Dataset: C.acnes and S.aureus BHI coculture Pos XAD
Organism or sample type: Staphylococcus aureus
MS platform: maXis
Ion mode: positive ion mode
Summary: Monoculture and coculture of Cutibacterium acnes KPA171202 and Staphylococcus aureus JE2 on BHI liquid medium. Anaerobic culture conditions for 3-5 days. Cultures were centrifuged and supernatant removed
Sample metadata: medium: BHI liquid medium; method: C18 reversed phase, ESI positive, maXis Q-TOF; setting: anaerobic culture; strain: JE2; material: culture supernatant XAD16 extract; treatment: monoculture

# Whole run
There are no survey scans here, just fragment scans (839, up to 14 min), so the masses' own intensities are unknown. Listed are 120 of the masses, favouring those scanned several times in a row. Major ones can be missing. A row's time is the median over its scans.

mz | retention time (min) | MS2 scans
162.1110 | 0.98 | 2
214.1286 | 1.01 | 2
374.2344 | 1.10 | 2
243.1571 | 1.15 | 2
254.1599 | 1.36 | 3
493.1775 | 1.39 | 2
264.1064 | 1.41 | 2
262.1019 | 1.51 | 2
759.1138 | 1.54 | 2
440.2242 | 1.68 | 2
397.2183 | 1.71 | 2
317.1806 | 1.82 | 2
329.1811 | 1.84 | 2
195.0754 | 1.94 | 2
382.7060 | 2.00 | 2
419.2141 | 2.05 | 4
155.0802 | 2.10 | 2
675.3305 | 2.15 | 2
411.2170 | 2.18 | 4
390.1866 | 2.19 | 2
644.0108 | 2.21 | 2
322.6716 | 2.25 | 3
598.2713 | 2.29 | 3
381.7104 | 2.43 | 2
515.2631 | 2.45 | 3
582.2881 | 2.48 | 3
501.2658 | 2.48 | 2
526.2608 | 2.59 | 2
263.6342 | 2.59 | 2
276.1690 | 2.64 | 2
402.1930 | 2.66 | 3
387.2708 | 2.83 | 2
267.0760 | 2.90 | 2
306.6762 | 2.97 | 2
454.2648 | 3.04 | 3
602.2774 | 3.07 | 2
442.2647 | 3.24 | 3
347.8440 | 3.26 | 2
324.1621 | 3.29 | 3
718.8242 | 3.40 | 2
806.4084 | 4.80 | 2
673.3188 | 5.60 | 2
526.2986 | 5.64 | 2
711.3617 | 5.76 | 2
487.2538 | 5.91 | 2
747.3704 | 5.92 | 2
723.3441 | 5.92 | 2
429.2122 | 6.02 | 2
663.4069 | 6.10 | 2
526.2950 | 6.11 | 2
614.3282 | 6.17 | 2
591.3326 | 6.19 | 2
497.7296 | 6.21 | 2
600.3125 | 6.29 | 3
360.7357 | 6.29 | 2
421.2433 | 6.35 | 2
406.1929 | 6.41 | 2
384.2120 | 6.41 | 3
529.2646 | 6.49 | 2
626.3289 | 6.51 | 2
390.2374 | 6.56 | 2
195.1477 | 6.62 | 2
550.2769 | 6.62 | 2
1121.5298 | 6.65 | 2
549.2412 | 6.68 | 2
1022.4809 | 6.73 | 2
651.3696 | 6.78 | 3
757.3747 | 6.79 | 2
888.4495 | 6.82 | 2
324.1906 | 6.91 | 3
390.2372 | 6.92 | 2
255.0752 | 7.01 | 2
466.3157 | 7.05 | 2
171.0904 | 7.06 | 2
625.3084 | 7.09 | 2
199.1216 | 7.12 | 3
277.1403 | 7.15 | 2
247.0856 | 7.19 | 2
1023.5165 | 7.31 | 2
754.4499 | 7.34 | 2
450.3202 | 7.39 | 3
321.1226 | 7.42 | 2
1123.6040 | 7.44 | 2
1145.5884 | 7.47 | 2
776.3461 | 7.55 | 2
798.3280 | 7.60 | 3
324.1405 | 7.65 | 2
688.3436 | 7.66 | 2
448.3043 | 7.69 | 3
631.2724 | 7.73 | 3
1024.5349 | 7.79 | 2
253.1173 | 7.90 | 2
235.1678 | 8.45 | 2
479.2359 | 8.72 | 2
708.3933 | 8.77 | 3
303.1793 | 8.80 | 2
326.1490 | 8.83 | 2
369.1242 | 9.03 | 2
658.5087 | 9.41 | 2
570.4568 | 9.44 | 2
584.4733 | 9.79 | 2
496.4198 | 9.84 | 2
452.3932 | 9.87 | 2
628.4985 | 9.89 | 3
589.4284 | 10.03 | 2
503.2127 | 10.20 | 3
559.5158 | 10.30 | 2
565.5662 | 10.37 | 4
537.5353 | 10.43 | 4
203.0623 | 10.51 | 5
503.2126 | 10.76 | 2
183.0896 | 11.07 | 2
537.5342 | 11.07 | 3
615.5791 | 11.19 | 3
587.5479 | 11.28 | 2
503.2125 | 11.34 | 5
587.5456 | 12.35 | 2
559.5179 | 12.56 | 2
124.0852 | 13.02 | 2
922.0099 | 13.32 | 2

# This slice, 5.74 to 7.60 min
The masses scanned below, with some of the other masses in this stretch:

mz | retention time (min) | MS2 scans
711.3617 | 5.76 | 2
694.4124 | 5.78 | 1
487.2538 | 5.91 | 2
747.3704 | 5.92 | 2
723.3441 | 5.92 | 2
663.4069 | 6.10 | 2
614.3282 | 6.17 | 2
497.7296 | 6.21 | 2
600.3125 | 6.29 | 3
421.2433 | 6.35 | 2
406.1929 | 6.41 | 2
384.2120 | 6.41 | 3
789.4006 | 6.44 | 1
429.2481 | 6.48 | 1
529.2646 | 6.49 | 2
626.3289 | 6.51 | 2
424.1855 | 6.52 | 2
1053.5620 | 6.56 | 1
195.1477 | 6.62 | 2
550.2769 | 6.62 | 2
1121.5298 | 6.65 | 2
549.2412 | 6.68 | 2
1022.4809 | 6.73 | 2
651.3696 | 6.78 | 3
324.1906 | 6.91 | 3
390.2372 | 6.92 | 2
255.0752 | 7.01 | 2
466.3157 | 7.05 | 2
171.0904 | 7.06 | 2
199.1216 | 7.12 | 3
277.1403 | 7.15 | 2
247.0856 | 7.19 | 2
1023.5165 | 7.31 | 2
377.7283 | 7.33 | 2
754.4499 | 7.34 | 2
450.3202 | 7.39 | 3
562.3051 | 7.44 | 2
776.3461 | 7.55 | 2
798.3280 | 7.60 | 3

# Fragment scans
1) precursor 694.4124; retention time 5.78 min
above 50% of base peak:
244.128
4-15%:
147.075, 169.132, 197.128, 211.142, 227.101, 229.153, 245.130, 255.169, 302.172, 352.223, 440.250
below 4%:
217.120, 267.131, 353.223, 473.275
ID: Ion C33H56N7O9+, likely [M+H]+ of C33H55N7O9; structure open. Confidence 0.74.
Peaks: 147.075: C5H11N2O3+; 169.132: C9H17N2O+; 197.128: C10H17N2O2+; 211.142: C11H19N2O2+; 229.153: C11H21N2O3+; 255.169: C13H23N2O3+; 440.250: C25H34N3O4+

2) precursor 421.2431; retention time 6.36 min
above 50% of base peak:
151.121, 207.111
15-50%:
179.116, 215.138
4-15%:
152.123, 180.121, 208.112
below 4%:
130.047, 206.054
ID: Ion C21H33N4O5+, likely [M+H]+ of C21H32N4O5; structure open. Confidence 0.82. Class: Carboxylic acids and derivatives.
Peaks: 151.121: C9H15N2+; 179.116: C10H15N2O+; 207.111: C11H15N2O2+; 215.138: C10H19N2O3+

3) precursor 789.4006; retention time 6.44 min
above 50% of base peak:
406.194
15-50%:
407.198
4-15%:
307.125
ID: Tentative composition C36H58N6NaO12+. Confidence 0.51.

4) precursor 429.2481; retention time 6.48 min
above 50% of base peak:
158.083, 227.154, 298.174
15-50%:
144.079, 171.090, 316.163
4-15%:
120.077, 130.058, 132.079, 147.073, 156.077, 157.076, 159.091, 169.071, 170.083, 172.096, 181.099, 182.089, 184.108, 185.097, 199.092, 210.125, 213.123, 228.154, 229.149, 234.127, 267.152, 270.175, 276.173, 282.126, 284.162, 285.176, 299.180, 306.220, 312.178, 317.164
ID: Ion C23H33N4O4+, likely [M+H]+ of C23H32N4O4; structure open. Confidence 0.78.
Peaks: 132.079: C9H10N+; 144.079: C10H10N+; 158.083: C10H10N2+•; 159.091: C10H11N2+; 169.071: C6H9N4O2+; 170.083: C11H10N2+•; 171.090: C11H11N2+; 181.099: C14H13+; 210.125: C15H16N+; 213.123: C10H17N2O3+; 234.127: C17H16N+; 276.173: C20H22N+; 282.126: C21H16N+; 284.162: C18H22NO2+; 298.174: C14H24N3O4+; 306.220: C22H28N+; 316.163: C17H22N3O3+; 317.164: C21H21N2O+

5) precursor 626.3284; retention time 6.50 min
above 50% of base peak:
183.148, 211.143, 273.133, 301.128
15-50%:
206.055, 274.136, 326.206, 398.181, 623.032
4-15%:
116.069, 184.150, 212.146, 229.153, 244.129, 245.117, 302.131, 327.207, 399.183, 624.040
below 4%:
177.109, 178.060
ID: Ion C31H44N7O7+, likely [M+H]+ of C31H43N7O7; structure open. Confidence 0.85.
Peaks: 116.069: C5H10NO2+; 183.148: C10H19N2O+; 206.055: C9H8N3O3+; 211.143: C11H19N2O2+; 229.153: C11H21N2O3+; 244.129: C11H14N7+; 245.117: C15H17O3+

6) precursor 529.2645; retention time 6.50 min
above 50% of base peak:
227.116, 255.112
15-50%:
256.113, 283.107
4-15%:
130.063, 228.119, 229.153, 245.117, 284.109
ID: Tentative composition C27H37N4O7+. This ion alone may not settle the call. Confidence 0.89.
Peaks: 130.063: C9H8N+; 227.116: C14H15N2O+; 229.153: C11H21N2O3+; 255.112: C15H15N2O2+; 283.107: C16H15N2O3+

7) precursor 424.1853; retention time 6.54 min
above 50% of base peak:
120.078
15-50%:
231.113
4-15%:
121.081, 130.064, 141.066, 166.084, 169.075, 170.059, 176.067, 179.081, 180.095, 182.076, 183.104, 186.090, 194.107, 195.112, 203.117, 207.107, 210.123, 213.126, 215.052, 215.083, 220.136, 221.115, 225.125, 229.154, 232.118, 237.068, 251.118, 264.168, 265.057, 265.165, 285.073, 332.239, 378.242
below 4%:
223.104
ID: Tentative composition C23H26N3O5+.

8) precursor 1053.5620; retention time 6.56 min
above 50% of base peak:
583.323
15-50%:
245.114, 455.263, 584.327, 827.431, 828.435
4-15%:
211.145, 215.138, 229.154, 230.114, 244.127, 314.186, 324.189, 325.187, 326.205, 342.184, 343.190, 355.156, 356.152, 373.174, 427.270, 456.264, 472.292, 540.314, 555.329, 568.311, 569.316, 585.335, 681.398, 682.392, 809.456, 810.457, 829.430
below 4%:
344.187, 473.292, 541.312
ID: Tentatively Taurocholic acid, CC(CCC(=O)NCCS(=O)(=O)O)C1CCC2C3C(O)CC4CC(O)CCC4(C)C3CC(O)C12C or a related isomer (C26H45NO7S, [2M+Na]+). This ion alone may not settle the call. Confidence 0.59.
Peaks: 211.145: C16H19+; 230.114: C12H17NNaO2+

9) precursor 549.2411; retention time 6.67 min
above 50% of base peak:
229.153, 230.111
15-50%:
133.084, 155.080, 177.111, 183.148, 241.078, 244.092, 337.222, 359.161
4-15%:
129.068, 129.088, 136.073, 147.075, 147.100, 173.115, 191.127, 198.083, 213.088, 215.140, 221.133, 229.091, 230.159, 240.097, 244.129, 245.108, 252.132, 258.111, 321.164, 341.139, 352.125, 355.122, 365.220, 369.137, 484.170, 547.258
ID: By mass alone: 147.075 C5H11N2O3+, 129.068 C10H9+.

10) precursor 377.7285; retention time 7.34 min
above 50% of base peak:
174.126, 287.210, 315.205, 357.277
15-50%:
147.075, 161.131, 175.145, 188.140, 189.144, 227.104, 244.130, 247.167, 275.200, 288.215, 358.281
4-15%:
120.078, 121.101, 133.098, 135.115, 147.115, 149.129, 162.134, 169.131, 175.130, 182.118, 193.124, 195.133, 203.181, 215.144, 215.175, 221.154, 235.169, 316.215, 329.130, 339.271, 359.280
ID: By mass alone: 174.126 C12H16N+, 161.131 C12H17+, 147.115 C11H15+, 147.075 C5H11N2O3+, 121.101 C9H13+.

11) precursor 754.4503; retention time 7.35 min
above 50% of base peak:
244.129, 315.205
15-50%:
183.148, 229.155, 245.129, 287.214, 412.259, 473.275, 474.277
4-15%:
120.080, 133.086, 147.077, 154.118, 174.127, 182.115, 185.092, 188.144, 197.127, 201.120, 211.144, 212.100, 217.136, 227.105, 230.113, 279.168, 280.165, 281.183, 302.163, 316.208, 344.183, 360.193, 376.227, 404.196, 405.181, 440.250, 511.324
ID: By mass alone: 174.127 C12H16N+, 120.080 C8H10N+.

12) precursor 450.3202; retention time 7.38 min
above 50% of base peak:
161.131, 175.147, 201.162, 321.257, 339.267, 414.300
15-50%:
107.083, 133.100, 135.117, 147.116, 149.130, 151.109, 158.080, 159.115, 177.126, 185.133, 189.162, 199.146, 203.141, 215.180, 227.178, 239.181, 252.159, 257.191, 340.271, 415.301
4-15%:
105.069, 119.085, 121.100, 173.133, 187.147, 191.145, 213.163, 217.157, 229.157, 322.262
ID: The ion is C26H44NO5+. Confidence 1.00.
Peaks: 105.069: C8H9+; 119.085: C9H11+; 121.100: C9H13+; 133.100: C10H13+; 147.116: C11H15+; 158.080: C7H12NO3+; 159.115: C12H15+; 161.131: C12H17+; 175.147: C13H19+; 177.126: C12H17O+; 187.147: C14H19+; 189.162: C14H21+; 199.146: C15H19+; 201.162: C15H21+; 203.141: C14H19O+; 213.163: C16H21+; 217.157: C15H21O+; 227.178: C17H23+; 229.157: C16H21O+; 321.257: C24H33+; 339.267: C24H35O+

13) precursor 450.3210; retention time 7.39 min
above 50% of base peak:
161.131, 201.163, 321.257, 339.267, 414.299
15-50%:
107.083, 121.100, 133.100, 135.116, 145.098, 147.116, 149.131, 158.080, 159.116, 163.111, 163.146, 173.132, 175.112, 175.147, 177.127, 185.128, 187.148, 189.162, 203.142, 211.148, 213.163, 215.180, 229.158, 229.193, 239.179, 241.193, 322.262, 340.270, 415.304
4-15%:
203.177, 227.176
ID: Tentatively Glycoursodeoxycholic acid, CC(CCC(=O)NCC(=O)O)C1CCC2C3C(O)CC4CC(O)CCC4(C)C3CCC12C (C26H43NO5, [M+H]+). Confidence 0.53. Class: Steroids and steroid derivatives.
Peaks: 121.100: C9H13+; 133.100: C10H13+; 135.116: C10H15+; 147.116: C11H15+; 149.131: C11H17+; 158.080: C7H12NO3+; 159.116: C12H15+; 161.131: C12H17+; 163.111: C11H15O+; 163.146: C12H19+; 173.132: C13H17+; 175.147: C13H19+; 177.127: C12H17O+; 189.162: C14H21+; 201.163: C15H21+; 203.142: C14H19O+; 203.177: C15H23+; 213.163: C16H21+; 229.158: C16H21O+; 229.193: C17H25+; 241.193: C18H25+; 321.257: C24H33+; 339.267: C24H35O+; 414.299: C26H40NO3+
Structure candidates for C26H43NO5 [M+H]+, most likely first: 0.53 Glycoursodeoxycholic acid, CC(CCC(=O)NCC(=O)O)C1CCC2C3C(O)CC4CC(O)CCC4(C)C3CCC12C; 0.03 glycodeoxycholic acid, CC(CCC(=O)NCC(=O)O)C1CCC2C3CCC4CC(O)CCC4(C)C3CC(O)C12C; 0.44 something else

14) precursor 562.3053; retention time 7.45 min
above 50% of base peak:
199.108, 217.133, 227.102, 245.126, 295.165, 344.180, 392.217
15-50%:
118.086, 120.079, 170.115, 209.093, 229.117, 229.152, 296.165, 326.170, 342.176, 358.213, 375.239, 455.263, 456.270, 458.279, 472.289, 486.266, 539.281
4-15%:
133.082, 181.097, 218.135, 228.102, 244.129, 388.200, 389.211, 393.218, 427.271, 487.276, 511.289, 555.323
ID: By mass alone: 120.079 C8H10N+, 118.086 C5H12NO2+. Possible markers: 120.079 (phenylalanine immonium).

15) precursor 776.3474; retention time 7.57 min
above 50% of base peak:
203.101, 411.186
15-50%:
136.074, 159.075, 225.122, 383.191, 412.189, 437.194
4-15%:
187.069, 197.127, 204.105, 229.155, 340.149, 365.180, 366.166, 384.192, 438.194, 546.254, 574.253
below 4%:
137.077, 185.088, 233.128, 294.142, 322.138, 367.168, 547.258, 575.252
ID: Ion C35H50N7O13+, likely [M+H]+ of C35H49N7O13; structure open. Confidence 0.89.
Peaks: 136.074: C8H10NO+; 159.075: C6H11N2O3+; 187.069: C7H11N2O4+; 197.127: C10H17N2O2+; 225.122: C11H17N2O3+

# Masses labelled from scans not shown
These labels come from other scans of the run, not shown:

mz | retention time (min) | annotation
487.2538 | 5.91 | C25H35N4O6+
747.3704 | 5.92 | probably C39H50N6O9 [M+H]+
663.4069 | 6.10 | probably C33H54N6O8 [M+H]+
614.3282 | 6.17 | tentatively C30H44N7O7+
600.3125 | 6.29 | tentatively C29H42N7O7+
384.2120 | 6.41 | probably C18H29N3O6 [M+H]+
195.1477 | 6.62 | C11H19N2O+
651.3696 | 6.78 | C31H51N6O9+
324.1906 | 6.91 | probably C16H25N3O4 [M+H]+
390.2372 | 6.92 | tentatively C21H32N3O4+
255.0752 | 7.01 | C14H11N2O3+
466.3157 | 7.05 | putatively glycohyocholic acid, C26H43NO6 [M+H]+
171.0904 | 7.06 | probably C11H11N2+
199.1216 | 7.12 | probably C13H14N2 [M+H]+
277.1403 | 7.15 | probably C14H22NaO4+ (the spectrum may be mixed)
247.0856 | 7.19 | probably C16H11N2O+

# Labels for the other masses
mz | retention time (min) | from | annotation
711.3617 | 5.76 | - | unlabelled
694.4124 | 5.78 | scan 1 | probably C33H55N7O9 [M+H]+
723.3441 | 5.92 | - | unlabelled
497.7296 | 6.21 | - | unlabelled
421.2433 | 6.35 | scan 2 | probably C21H32N4O5 [M+H]+
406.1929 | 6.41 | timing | probably [M+Na]+ of the molecule that gives 384.2120 (C18H29N3O6)
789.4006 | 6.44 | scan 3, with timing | probably [2M+Na]+ of the molecule that gives 384.2120 (C18H29N3O6)
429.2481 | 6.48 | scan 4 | probably C23H32N4O4 [M+H]+
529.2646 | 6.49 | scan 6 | tentatively C27H37N4O7+
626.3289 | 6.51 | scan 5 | probably C31H43N7O7 [M+H]+
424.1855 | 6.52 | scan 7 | tentatively C23H26N3O5+
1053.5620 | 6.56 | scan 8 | tentatively Taurocholic acid or an isomer, C26H45NO7S [2M+Na]+
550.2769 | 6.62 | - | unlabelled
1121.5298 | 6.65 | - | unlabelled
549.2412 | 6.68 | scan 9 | unlabelled
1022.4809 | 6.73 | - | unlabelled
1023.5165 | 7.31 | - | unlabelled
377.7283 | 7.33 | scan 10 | unlabelled
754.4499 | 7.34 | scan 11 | unlabelled
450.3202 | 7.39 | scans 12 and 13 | tentatively Glycoursodeoxycholic acid, C26H43NO5 [M+H]+
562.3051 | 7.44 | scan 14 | unlabelled
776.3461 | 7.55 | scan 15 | probably C35H49N7O13 [M+H]+
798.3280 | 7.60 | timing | probably [M+Na]+ of the molecule that gives 776.3461 (C35H49N7O13)

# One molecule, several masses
- At 6.41 min, 3 masses probably come from one molecule, C18H29N3O6: 384.2120 [M+H]+, 406.1929 [M+Na]+ and 789.4006 [2M+Na]+.
- At 7.55 min, 2 masses probably come from one molecule, C35H49N7O13: 776.3461 [M+H]+ and 798.3280 [M+Na]+.